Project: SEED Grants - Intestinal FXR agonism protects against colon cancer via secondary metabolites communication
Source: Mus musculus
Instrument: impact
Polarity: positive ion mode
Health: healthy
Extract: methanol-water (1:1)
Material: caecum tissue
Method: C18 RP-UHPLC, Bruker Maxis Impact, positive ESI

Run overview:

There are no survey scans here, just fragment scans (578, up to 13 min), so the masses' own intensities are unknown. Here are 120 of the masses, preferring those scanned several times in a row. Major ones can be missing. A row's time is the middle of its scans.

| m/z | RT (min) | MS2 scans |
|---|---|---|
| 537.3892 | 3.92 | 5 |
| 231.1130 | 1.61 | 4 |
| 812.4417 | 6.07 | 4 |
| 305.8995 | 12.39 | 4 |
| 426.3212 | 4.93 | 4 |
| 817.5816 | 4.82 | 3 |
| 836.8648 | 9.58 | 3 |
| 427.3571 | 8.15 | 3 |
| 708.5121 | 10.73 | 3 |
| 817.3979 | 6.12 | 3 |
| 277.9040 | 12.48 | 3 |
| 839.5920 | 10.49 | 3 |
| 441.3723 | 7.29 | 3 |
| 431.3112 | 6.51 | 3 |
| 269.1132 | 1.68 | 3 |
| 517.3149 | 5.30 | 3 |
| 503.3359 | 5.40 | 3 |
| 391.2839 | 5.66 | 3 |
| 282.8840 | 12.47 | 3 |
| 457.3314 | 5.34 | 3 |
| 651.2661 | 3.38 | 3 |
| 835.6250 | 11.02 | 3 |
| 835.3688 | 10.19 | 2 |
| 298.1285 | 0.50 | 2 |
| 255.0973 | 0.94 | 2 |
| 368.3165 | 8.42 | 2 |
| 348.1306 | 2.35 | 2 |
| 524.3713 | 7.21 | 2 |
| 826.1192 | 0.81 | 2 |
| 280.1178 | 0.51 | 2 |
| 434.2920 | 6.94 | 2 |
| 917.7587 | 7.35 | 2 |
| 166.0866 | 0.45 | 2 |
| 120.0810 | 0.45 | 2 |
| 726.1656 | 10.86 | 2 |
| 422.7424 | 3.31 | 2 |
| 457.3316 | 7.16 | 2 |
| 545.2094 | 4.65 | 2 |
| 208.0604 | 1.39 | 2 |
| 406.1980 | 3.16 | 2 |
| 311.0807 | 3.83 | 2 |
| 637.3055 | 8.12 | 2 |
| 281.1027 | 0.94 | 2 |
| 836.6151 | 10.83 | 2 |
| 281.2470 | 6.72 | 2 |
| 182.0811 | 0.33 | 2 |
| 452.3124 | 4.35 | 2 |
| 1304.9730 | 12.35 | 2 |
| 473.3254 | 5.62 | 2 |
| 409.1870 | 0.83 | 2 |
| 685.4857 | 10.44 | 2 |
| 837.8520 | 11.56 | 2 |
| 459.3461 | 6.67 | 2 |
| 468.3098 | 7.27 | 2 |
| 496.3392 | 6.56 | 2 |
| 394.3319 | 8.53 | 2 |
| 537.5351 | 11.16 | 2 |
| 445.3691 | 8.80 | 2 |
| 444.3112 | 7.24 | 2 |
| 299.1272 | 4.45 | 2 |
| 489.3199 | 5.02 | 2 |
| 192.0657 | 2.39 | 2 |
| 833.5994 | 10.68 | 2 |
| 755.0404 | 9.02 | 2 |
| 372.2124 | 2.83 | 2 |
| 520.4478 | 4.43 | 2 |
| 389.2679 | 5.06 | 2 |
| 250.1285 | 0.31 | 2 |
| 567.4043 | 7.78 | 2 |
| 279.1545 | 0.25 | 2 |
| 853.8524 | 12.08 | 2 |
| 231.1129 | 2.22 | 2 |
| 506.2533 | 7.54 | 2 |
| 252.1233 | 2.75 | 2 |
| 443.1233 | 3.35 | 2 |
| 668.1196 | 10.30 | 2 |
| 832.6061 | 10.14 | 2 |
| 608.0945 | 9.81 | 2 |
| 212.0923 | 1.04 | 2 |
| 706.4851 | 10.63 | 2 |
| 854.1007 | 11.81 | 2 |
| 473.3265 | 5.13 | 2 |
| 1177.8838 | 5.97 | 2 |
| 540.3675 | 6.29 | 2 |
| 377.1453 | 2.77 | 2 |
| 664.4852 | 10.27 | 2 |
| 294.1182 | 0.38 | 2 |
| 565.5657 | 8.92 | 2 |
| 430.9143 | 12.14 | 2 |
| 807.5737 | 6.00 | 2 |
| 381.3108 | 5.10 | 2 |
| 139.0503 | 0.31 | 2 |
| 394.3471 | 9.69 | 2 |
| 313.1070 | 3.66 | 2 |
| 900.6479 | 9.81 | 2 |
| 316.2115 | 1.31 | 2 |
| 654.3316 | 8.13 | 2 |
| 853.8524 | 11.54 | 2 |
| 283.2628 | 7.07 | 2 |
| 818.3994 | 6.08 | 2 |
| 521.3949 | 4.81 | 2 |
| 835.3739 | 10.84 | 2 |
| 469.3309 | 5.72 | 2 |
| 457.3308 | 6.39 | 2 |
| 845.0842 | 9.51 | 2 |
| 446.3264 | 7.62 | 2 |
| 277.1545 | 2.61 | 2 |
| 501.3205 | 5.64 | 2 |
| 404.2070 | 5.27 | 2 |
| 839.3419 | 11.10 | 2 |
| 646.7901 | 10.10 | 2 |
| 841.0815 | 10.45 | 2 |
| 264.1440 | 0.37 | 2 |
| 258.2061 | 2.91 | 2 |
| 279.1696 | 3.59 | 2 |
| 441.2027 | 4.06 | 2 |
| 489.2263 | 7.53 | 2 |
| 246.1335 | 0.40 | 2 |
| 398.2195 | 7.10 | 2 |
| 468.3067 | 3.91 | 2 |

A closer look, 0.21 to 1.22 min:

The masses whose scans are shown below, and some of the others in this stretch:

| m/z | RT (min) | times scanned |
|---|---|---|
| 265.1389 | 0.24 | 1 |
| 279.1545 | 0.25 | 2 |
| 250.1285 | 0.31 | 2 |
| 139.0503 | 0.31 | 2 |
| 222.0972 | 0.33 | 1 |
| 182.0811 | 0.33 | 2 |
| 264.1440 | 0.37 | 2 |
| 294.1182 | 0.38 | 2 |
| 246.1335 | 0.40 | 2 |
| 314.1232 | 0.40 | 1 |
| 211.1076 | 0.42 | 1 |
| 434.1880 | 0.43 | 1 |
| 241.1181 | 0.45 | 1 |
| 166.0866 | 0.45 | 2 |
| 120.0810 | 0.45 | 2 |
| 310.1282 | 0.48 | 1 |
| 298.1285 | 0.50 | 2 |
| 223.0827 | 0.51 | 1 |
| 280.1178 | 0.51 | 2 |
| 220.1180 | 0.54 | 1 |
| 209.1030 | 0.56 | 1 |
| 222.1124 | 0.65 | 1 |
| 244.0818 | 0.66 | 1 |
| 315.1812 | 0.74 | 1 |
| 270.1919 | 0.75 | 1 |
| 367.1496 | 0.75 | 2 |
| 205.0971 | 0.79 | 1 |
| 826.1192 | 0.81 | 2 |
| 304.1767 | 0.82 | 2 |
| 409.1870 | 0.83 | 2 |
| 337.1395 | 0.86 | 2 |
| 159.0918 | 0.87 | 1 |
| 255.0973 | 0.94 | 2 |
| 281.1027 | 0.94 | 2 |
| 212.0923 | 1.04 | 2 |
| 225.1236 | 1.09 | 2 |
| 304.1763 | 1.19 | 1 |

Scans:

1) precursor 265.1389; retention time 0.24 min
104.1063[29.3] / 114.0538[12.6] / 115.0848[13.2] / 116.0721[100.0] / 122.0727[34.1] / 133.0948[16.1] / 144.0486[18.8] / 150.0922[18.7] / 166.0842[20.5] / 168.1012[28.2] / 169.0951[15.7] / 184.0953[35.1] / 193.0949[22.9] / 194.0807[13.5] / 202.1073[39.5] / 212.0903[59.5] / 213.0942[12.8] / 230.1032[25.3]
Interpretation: Ion formula probably C10H21N2O6+. This scan alone may not settle the call.

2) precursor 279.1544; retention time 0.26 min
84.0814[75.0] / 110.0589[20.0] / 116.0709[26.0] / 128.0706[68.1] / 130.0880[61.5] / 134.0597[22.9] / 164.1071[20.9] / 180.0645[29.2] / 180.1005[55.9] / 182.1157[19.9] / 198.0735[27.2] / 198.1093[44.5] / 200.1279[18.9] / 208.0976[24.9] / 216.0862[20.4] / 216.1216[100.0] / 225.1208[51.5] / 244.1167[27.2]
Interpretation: The ion is C11H23N2O6+. This scan alone may not settle the call.

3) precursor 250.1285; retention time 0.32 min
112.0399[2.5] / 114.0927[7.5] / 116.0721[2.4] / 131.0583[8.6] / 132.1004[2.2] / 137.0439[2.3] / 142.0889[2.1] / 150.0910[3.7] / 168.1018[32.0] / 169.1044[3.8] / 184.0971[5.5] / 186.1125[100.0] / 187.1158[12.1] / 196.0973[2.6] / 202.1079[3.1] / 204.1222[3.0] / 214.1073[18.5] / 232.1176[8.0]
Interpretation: Likely formula C10H19NO6 ([M+H]+, ion C10H20NO6+). Likely class: Carboxylic acids and derivatives.
Candidates for C10H19NO6 [M+H]+, with the chance of each:
  CC(C)C(NCC(=O)C(O)C(O)CO)C(=O)O (0.30)
  O=C(O)CCCCNCC1(O)OCC(O)C1O (0.08)
  not listed (0.62)
Peak formulas, by exact mass:
  m/z 232.1176 C10H18NO5+
  m/z 214.1073 C10H16NO4+
  m/z 186.1125 C9H16NO3+
  m/z 184.0971 C9H14NO3+
  m/z 168.1018 C9H14NO2+

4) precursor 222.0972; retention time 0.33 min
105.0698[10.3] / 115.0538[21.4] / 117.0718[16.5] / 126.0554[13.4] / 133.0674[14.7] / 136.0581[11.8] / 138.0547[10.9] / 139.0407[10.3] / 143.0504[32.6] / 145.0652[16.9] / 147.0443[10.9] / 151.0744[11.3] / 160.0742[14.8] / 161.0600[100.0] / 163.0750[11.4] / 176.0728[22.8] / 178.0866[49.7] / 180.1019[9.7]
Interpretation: The ion is C8H16NO6+. This scan alone may not settle the call. Some main peaks are unassigned, so the spectrum may be mixed.

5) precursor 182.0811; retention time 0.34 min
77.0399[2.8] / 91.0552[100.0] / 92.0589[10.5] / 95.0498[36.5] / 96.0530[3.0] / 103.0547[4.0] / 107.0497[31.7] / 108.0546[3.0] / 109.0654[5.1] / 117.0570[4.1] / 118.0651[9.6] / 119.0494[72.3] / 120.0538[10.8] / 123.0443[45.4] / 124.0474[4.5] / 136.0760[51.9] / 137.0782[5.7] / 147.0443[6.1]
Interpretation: [M+H]+ of Tyrosine (C9H11NO3); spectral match. NC(Cc1ccc(O)cc1)C(=O)O.
Peak formulas, by exact mass:
  m/z 136.0760 C8H10NO+ tyrosine immonium
  m/z 123.0443 C7H7O2+
  m/z 119.0494 C8H7O+
  m/z 107.0497 C7H7O+ hydroxybenzyl
  m/z 95.0498 C6H7O+ from *c1ccc(O)cc1
  m/z 91.0552 C7H7+ benzyl/tropylium

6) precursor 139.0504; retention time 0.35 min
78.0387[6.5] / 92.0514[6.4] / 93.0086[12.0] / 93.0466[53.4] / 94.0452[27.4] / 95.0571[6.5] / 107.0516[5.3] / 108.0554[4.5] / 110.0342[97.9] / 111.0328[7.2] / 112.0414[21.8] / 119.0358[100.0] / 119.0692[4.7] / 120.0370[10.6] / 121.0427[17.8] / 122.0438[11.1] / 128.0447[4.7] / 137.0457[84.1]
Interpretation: The ion is C6H7N2O2+. This scan alone may not settle the call. Some main peaks are unassigned, so the spectrum may be mixed.

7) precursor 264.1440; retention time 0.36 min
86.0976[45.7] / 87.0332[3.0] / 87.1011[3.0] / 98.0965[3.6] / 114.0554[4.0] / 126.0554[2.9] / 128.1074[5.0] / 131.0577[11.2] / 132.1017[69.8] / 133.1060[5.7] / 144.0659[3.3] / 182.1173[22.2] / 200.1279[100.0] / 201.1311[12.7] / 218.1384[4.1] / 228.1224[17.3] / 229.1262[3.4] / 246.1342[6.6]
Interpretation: Likely formula C11H21NO6 ([M+H]+, ion C11H22NO6+). Likely class: Carboxylic acids and derivatives.
Candidates for C11H21NO6 [M+H]+, with the chance of each:
  CC(C)CC(NCC(=O)C(O)C(O)CO)C(=O)O (0.19)
  CC(C)CC(NCC1(O)OCC(O)C1O)C(=O)O (in silico) (0.16)
  not listed (0.65)
Peak formulas, by exact mass:
  m/z 246.1342 C11H20NO5+
  m/z 228.1224 C11H18NO4+
  m/z 218.1384 C10H20NO4+
  m/z 200.1279 C10H18NO3+
  m/z 182.1173 C10H16NO2+
  m/z 132.1017 C6H14NO2+
  m/z 128.1074 C7H14NO+
  m/z 114.0554 C5H8NO2+

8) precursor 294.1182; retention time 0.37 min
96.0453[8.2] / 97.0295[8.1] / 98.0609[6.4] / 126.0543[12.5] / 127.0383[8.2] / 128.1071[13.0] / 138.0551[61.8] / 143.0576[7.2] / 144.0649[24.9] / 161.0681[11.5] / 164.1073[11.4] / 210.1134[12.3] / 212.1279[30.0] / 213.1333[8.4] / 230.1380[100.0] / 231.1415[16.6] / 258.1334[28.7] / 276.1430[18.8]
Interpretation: The ion is C11H20NO8+.

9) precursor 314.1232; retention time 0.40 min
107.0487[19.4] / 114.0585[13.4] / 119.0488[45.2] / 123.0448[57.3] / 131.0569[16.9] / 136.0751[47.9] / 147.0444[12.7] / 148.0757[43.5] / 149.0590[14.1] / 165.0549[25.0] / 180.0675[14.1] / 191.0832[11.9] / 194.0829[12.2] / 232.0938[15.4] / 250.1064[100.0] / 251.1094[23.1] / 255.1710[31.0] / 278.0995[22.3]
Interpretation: Likely formula C14H19NO7 ([M+H]+, ion C14H20NO7+). Likely class: Carboxylic acids and derivatives.
Candidates for C14H19NO7 [M+H]+, with the chance of each:
  O=C(O)C(Cc1ccc(O)cc1)NCC1(O)OCC(O)C1O (in silico) (0.14)
  O=C(O)C(Cc1ccc(O)cc1)NCC(=O)C(O)C(O)CO (in silico) (0.07)
  not listed (0.79)
Peak formulas, by exact mass:
  m/z 250.1064 C13H16NO4+
  m/z 165.0549 C9H9O3+
  m/z 149.0590 C9H9O2+
  m/z 148.0757 C9H10NO+
  m/z 147.0444 C9H7O2+
  m/z 136.0751 C8H10NO+
  m/z 123.0448 C7H7O2+
  m/z 119.0488 C8H7O+
  m/z 107.0487 C7H7O+

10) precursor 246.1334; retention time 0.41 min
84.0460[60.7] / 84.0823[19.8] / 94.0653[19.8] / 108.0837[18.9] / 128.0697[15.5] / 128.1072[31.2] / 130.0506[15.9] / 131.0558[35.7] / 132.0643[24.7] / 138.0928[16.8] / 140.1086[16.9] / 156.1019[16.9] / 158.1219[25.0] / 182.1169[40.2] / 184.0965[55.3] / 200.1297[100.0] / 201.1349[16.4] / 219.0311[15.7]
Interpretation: Ion formula probably C11H20NO5+.

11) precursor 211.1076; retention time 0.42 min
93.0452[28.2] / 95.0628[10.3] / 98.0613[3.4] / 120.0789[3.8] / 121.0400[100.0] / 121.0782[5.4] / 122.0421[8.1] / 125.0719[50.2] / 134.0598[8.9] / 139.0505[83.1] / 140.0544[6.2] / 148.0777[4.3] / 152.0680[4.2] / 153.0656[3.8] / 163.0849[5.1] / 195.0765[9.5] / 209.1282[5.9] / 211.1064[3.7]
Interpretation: Likely formula C10H14N2O3 ([M+H]+, ion C10H15N2O3+).
Candidates for C10H14N2O3 [M+H]+, with the chance of each:
  COCCCOC(=O)C=Cc1cnc[nH]1 (in silico) (0.12)
  CC(O)C(C)OC(=O)C=Cc1cnc[nH]1 (in silico) (0.03)
  not listed (0.85)
Peak formulas, by exact mass:
  m/z 211.1064 precursor
  m/z 195.0765 C9H11N2O3+
  m/z 139.0505 C6H7N2O2+
  m/z 134.0598 C8H8NO+
  m/z 125.0719 C6H9N2O+
  m/z 121.0400 C6H5N2O+
  m/z 93.0452 C5H5N2+

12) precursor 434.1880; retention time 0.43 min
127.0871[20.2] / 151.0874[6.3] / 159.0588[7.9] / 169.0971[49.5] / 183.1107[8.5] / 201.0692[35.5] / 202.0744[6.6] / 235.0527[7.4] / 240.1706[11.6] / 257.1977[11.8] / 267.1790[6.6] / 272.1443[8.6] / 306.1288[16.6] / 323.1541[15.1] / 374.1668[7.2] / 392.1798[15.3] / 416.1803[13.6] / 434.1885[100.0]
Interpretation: Likely formula C17H31N5O4S2 ([M+H]+, ion C17H32N5O4S2+). This scan alone may not settle the call.
Peak formulas, by exact mass:
  m/z 434.1885 precursor
  m/z 416.1803 C17H30N5O3S2+
  m/z 374.1668 C15H28N5O2S2+
  m/z 323.1541 C15H23N4O2S+
  m/z 257.1977 C12H25N4O2+
  m/z 240.1706 C12H22N3O2+
  m/z 235.0527 C11H11N2O2S+
  m/z 183.1107 C7H13N5O+•
  m/z 169.0971 C8H13N2O2+
  m/z 159.0588 C6H11N2OS+
  m/z 151.0874 C8H11N2O+
  m/z 127.0871 C6H11N2O+

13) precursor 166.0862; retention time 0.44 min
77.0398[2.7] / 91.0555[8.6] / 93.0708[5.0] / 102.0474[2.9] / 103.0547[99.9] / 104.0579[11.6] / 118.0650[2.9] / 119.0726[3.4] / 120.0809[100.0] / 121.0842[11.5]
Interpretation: Phenylalanine, C9H11NO2, [M+H]+, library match (level 2). SMILES NC(Cc1ccccc1)C(=O)O.
Peak formulas, by exact mass:
  m/z 120.0809 C8H10N+ phenylalanine immonium
  m/z 103.0547 C8H7+
  m/z 93.0708 C7H9+ from *Cc1ccccc1

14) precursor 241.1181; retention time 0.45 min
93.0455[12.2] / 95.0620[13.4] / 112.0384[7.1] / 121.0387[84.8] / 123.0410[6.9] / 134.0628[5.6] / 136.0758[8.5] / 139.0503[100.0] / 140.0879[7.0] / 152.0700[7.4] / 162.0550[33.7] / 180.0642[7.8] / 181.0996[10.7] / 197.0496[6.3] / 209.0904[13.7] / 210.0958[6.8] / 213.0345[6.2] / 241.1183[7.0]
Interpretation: Likely formula C11H16N2O4 ([M+H]+, ion C11H17N2O4+).
Peak formulas, by exact mass:
  m/z 241.1183 precursor
  m/z 162.0550 C9H8NO2+
  m/z 152.0700 C8H10NO2+
  m/z 139.0503 C6H7N2O2+
  m/z 136.0758 C8H10NO+
  m/z 123.0410 C2H7N2O4+
  m/z 121.0387 C6H5N2O+
  m/z 112.0384 C5H6NO2+
  m/z 93.0455 C5H5N2+

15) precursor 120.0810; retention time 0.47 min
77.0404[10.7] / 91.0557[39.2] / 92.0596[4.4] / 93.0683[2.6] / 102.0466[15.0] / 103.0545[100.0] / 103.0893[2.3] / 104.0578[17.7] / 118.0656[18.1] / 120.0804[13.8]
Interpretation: The ion is C8H10N+. This scan alone may not settle the call.
Peak formulas, by exact mass:
  m/z 120.0804 precursor
  m/z 103.0545 C8H7+
  m/z 102.0466 C8H6+•

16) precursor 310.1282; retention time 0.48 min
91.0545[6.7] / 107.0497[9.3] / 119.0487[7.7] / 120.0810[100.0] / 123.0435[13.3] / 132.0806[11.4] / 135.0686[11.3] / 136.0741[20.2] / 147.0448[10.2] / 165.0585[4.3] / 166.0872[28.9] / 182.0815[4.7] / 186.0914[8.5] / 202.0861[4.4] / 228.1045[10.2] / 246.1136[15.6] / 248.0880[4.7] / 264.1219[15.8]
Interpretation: The ion is C15H20NO6+.
Peak formulas, by exact mass:
  m/z 264.1219 C14H18NO4+
  m/z 246.1136 C14H16NO3+
  m/z 202.0861 C12H12NO2+
  m/z 186.0914 C12H12NO+
  m/z 182.0815 C9H12NO3+
  m/z 166.0872 C9H12NO2+
  m/z 147.0448 C9H7O2+
  m/z 135.0686 C8H9NO+•
  m/z 132.0806 C9H10N+
  m/z 123.0435 C7H7O2+
  m/z 120.0810 C8H10N+
  m/z 119.0487 C8H7O+
  m/z 107.0497 C7H7O+
  m/z 91.0545 C7H7+

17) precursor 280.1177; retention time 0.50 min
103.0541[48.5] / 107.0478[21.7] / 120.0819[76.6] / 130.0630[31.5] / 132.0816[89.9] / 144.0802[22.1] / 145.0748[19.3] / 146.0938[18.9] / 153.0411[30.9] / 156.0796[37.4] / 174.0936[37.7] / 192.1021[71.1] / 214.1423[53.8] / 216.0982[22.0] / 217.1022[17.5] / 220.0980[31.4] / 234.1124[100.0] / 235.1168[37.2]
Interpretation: The ion is C14H18NO5+. This scan alone may not settle the call.

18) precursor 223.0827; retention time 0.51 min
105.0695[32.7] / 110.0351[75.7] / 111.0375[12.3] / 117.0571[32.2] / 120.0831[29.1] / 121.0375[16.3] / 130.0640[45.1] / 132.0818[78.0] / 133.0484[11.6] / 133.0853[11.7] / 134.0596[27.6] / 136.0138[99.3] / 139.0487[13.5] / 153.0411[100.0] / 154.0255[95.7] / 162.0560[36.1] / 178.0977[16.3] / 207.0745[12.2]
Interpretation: Likely formula C9H10N4O3 ([M+H]+, ion C9H11N4O3+). Likely class: Imidazopyrimidines.
Peak formulas, by exact mass:
  m/z 154.0255 C5H4N3O3+
  m/z 153.0411 C5H5N4O2+
  m/z 134.0596 C8H8NO+
  m/z 117.0571 C8H7N+•
  m/z 110.0351 C4H4N3O+

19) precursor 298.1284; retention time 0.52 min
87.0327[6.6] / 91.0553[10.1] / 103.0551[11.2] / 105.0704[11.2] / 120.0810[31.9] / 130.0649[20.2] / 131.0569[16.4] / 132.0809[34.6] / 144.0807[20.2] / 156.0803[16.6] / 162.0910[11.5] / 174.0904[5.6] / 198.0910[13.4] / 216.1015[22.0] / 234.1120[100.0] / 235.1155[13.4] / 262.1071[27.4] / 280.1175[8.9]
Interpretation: Likely formula C14H19NO6 ([M+H]+, ion C14H20NO6+). Likely class: Carboxylic acids and derivatives.
Candidates for C14H19NO6 [M+H]+, with the chance of each:
  O=C(O)C(Cc1ccccc1)NCC1(O)OCC(O)C1O (0.28)
  O=CC(NC(Cc1ccccc1)C(=O)O)C(O)C(O)CO (in silico) (0.05)
  O=C(O)C(Cc1ccccc1)N=CC(O)C(O)C(O)CO (in silico) (0.03)
  not listed (0.64)
Peak formulas, by exact mass:
  m/z 280.1175 C14H18NO5+
  m/z 262.1071 C14H16NO4+
  m/z 234.1120 C13H16NO3+
  m/z 216.1015 C13H14NO2+
  m/z 198.0910 C13H12NO+
  m/z 174.0904 C11H12NO+
  m/z 162.0910 C10H12NO+
  m/z 156.0803 C11H10N+
  m/z 144.0807 C10H10N+
  m/z 132.0809 C9H10N+
  m/z 130.0649 C9H8N+
  m/z 120.0810 C8H10N+
  m/z 105.0704 C8H9+
  m/z 103.0551 C8H7+

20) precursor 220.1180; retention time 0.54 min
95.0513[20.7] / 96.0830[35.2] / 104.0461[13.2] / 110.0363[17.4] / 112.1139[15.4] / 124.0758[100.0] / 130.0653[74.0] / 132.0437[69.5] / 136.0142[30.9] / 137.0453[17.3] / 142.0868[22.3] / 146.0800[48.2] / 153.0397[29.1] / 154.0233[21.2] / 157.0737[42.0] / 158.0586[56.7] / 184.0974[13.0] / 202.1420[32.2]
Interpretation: Ion formula probably C9H18NO5+.
Candidates for C9H17NO5 [M+H]+, with the chance of each:
  pantothenic acid, CC(C)(CO)C(O)C(=O)NCCC(=O)O (0.28)
  CC(=O)NC1C(C)OC(CO)C(O)C1O (0.09)
  CC(=O)NC1C(O)OC(CO)C(C)C1O (0.05)
  not listed (0.58)
Peak formulas, by exact mass:
  m/z 184.0974 C9H14NO3+
  m/z 142.0868 C7H12NO2+
  m/z 137.0453 C4H9O5+
  m/z 132.0437 C8H6NO+
  m/z 130.0653 C9H8N+
  m/z 124.0758 C7H10NO+
  m/z 110.0363 C6H6O2+•

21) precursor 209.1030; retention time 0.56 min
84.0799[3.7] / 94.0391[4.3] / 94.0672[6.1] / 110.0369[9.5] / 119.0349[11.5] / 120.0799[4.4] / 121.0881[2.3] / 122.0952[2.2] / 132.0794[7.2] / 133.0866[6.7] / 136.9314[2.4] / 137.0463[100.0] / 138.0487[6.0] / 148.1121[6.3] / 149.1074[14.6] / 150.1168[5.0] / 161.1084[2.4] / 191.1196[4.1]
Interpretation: Likely formula C9H12N4O2 ([M+H]+, ion C9H13N4O2+). Likely class: Imidazopyrimidines. This scan alone may not settle the call.
Peak formulas, by exact mass:
  m/z 137.0463 C5H5N4O+
  m/z 120.0799 C8H10N+
  m/z 119.0349 C5H3N4+
  m/z 94.0391 C4H4N3+

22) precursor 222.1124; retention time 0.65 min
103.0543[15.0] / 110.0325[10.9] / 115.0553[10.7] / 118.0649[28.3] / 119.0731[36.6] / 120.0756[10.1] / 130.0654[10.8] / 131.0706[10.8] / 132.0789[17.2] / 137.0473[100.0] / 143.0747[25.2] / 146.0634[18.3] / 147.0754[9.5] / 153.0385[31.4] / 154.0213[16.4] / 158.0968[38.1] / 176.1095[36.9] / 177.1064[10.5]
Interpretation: Likely formula C12H15NO3 ([M+H]+, ion C12H16NO3+).
Peak formulas, by exact mass:
  m/z 158.0968 C11H12N+
  m/z 137.0473 C7H7NO2+•
  m/z 131.0706 C6H11O3+
  m/z 130.0654 C9H8N+
  m/z 119.0731 C8H9N+•
  m/z 118.0649 C8H8N+
  m/z 103.0543 C8H7+

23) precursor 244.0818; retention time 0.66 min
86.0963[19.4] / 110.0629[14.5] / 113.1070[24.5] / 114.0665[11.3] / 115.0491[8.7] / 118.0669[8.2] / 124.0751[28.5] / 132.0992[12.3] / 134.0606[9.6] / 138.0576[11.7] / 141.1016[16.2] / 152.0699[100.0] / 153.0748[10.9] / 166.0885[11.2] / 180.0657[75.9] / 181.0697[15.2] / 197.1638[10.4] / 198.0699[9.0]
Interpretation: Ion formula probably C10H14NO6+.
Candidates for C10H13NO6 [M+H]+, with the chance of each:
  Cc1ncc(COC(O)C(=O)O)c(CO)c1O (0.40)
  not listed (0.60)
Peak formulas, by exact mass:
  m/z 180.0657 C9H10NO3+
  m/z 152.0699 C8H10NO2+
  m/z 134.0606 C8H8NO+
  m/z 124.0751 C7H10NO+

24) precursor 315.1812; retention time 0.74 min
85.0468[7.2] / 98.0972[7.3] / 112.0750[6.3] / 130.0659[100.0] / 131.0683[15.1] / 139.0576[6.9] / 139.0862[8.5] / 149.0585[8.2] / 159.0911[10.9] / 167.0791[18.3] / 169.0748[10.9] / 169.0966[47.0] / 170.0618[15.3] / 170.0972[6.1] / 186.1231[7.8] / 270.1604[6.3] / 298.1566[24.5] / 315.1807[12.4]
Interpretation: Ion formula probably C17H23N4O2+.
Peak formulas, by exact mass:
  m/z 315.1807 precursor
  m/z 270.1604 C16H20N3O+
  m/z 186.1231 C8H16N3O2+
  m/z 169.0966 C8H13N2O2+
  m/z 159.0911 C10H11N2+
  m/z 139.0862 C7H11N2O+
  m/z 130.0659 C9H8N+
  m/z 112.0750 C6H10NO+
  m/z 98.0972 C6H12N+

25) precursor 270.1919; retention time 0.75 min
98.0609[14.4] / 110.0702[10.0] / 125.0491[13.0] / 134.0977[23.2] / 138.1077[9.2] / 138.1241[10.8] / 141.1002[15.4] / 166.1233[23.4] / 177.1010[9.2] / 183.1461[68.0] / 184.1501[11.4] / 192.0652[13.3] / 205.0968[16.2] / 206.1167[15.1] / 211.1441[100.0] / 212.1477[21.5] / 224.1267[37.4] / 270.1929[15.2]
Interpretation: Ion formula probably C12H24N5O2+.
Candidates for C12H23N5O2 [M+H]+, with the chance of each:
  cyclo(L-Leu-Arg), CC(C)CC1NC(=O)C(CCCNC(=N)N)NC1=O (0.40)
  not listed (0.60)
Peak formulas, by exact mass:
  m/z 270.1929 precursor
  m/z 224.1267 C10H16N4O2+•
  m/z 211.1441 C11H19N2O2+
  m/z 206.1167 C10H14N4O+•
  m/z 166.1233 C10H16NO+
  m/z 98.0609 C5H8NO+

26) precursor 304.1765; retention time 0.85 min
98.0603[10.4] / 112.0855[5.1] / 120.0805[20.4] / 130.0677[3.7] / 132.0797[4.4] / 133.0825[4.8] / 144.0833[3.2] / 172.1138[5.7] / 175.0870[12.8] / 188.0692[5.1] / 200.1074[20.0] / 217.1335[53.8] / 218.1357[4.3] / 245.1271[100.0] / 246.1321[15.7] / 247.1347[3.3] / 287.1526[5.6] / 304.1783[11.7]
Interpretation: [M+H]+ of C15H21N5O2; probably N=C(N)NCCCC1NC(=O)C(Cc2ccccc2)NC1=O or a near isomer. Likely class: Carboxylic acids and derivatives.
Peak formulas, by exact mass:
  m/z 304.1783 precursor
  m/z 245.1271 C12H15N5O+•
  m/z 217.1335 C13H17N2O+
  m/z 200.1074 C13H14NO+
  m/z 175.0870 C10H11N2O+
  m/z 120.0805 C8H10N+
  m/z 98.0603 C5H8NO+

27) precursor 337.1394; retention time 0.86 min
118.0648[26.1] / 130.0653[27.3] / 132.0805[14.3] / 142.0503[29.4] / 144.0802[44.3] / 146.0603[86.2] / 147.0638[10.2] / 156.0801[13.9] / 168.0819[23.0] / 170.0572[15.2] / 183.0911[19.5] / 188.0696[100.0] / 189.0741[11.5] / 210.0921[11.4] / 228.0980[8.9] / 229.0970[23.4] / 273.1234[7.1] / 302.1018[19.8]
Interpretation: Likely formula C16H20N2O6 ([M+H]+, ion C16H21N2O6+).
Candidates for C16H20N2O6 [M+H]+, with the chance of each:
  NC(Cc1cn(C2OCC(O)C(O)C2O)c2ccccc12)C(=O)O (0.11)
  NC(Cc1cn(C2OC(CO)C(O)C2O)c2ccccc12)C(=O)O (in silico) (0.09)
  O=C(O)C1Cc2c([nH]c3ccccc23)C(C(O)C(O)C(O)CO)N1 (0.08)
  NC(Cc1c(C2OCC(O)C(O)C2O)[nH]c2ccccc12)C(=O)O (0.07)
  not listed (0.65)
Peak formulas, by exact mass:
  m/z 302.1018 C16H16NO5+
  m/z 273.1234 C15H17N2O3+
  m/z 229.0970 C13H13N2O2+
  m/z 210.0921 C14H12NO+
  m/z 183.0911 C12H11N2+
  m/z 170.0572 C8H10O4+•
  m/z 156.0801 C11H10N+
  m/z 146.0603 C9H8NO+
  m/z 144.0802 C10H10N+
  m/z 142.0503 C6H8NO3+
  m/z 132.0805 C9H10N+
  m/z 130.0653 C9H8N+
  m/z 118.0648 C8H8N+

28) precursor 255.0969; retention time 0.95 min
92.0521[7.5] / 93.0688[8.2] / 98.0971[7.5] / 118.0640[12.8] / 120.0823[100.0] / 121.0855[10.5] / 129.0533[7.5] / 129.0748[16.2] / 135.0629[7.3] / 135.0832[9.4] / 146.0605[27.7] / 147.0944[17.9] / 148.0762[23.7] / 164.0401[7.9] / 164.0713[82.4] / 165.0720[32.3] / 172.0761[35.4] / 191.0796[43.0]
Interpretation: Ion formula probably C11H15N2O5+. Another ion of the same compound would help confirm this.

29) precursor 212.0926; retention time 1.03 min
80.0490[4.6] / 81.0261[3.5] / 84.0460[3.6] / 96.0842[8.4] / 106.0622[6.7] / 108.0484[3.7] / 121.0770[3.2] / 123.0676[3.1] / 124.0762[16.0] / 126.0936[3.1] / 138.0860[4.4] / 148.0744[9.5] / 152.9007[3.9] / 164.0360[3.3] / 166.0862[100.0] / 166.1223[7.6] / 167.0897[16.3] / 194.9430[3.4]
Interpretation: Likely formula C10H13NO4 ([M+H]+, ion C10H14NO4+). This scan alone may not settle the call.
Peak formulas, by exact mass:
  m/z 166.0862 C9H12NO2+
  m/z 124.0762 C7H10NO+
  m/z 80.0490 C5H6N+

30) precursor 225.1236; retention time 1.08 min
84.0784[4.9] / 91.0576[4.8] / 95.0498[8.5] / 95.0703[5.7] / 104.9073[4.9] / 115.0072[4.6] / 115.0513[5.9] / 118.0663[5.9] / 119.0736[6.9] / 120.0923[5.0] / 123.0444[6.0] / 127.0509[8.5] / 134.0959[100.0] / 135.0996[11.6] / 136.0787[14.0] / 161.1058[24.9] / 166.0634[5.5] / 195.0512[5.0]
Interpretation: Ion formula probably C11H17N2O3+.
Peak formulas, by exact mass:
  m/z 134.0959 C9H12N+
  m/z 127.0509 C5H7N2O2+
  m/z 123.0444 C7H7O2+
  m/z 95.0498 C6H7O+

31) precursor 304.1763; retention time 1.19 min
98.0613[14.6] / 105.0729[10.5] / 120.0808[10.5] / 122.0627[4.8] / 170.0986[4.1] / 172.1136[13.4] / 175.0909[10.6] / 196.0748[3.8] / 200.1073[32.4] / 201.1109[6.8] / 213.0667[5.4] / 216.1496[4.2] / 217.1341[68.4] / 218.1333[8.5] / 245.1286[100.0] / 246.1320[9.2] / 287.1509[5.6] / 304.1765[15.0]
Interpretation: [M+H]+ of C15H21N5O2; probably N=C(N)NCCCC1NC(=O)C(Cc2ccccc2)NC1=O or a near isomer. Likely class: Carboxylic acids and derivatives. This scan alone may not settle the call.
Peak formulas, by exact mass:
  m/z 304.1765 precursor
  m/z 287.1509 C15H19N4O2+
  m/z 245.1286 C14H17N2O2+
  m/z 217.1341 C13H17N2O+
  m/z 216.1496 C13H18N3+
  m/z 200.1073 C13H14NO+
  m/z 120.0808 C8H10N+

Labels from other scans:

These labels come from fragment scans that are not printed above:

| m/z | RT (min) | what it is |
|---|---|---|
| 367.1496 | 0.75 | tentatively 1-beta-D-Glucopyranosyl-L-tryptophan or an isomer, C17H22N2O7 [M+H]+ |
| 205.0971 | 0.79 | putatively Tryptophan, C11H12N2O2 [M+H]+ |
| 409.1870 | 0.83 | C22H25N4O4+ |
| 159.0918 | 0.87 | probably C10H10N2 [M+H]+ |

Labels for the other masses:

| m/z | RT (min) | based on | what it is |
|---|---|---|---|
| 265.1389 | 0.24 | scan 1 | tentatively C10H21N2O6+ |
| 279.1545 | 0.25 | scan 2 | probably C11H23N2O6+ |
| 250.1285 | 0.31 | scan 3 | probably C10H19NO6 [M+H]+ |
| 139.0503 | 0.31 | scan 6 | probably C6H7N2O2+ (the spectrum may be mixed) |
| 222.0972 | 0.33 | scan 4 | probably C8H16NO6+ (the spectrum may be mixed) |
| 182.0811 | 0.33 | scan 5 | putatively Tyrosine, C9H11NO3 [M+H]+ |
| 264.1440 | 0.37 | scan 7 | probably C11H21NO6 [M+H]+ |
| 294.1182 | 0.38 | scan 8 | probably C11H20NO8+ |
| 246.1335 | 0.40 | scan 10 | tentatively C11H20NO5+ |
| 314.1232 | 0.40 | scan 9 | probably C14H19NO7 [M+H]+ |
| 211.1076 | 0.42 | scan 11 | probably C10H14N2O3 [M+H]+ |
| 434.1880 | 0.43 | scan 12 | probably C17H31N5O4S2 [M+H]+ |
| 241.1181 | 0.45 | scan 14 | probably C11H16N2O4 [M+H]+ |
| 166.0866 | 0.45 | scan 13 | putatively Phenylalanine, C9H11NO2 [M+H]+ |
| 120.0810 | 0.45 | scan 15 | probably C8H10N+ |
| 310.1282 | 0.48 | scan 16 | C15H20NO6+ |
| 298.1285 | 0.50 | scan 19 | probably C14H19NO6 [M+H]+ |
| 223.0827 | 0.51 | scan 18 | probably C9H10N4O3 [M+H]+ |
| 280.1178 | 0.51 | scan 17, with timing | probably [M+H-H2O]+ of the molecule that gives 298.1285 (C14H19NO6) |
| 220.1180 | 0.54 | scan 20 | tentatively C9H18NO5+ |
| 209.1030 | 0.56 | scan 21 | probably C9H12N4O2 [M+H]+ |
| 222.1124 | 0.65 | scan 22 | probably C12H15NO3 [M+H]+ |
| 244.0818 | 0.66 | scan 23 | tentatively C10H14NO6+ |
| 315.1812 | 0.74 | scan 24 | tentatively C17H23N4O2+ |
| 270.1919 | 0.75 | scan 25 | tentatively C12H24N5O2+ |
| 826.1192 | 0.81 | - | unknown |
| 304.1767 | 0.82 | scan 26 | likely N=C(N)NCCCC1NC(=O)C(Cc2ccccc2)NC1=O or an isomer, C15H21N5O2 [M+H]+ |
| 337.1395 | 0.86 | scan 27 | probably C16H20N2O6 [M+H]+ |
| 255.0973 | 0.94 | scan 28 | tentatively C11H15N2O5+ |
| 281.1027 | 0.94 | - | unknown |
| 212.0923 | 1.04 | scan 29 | probably C10H13NO4 [M+H]+ |
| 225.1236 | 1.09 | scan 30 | tentatively C11H17N2O3+ |
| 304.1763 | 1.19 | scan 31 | likely N=C(N)NCCCC1NC(=O)C(Cc2ccccc2)NC1=O or an isomer, C15H21N5O2 [M+H]+ |

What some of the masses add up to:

- At 0.50 min, 2 masses probably come from one molecule, C14H19NO6: 298.1285 [M+H]+ and 280.1178 [M+H-H2O]+.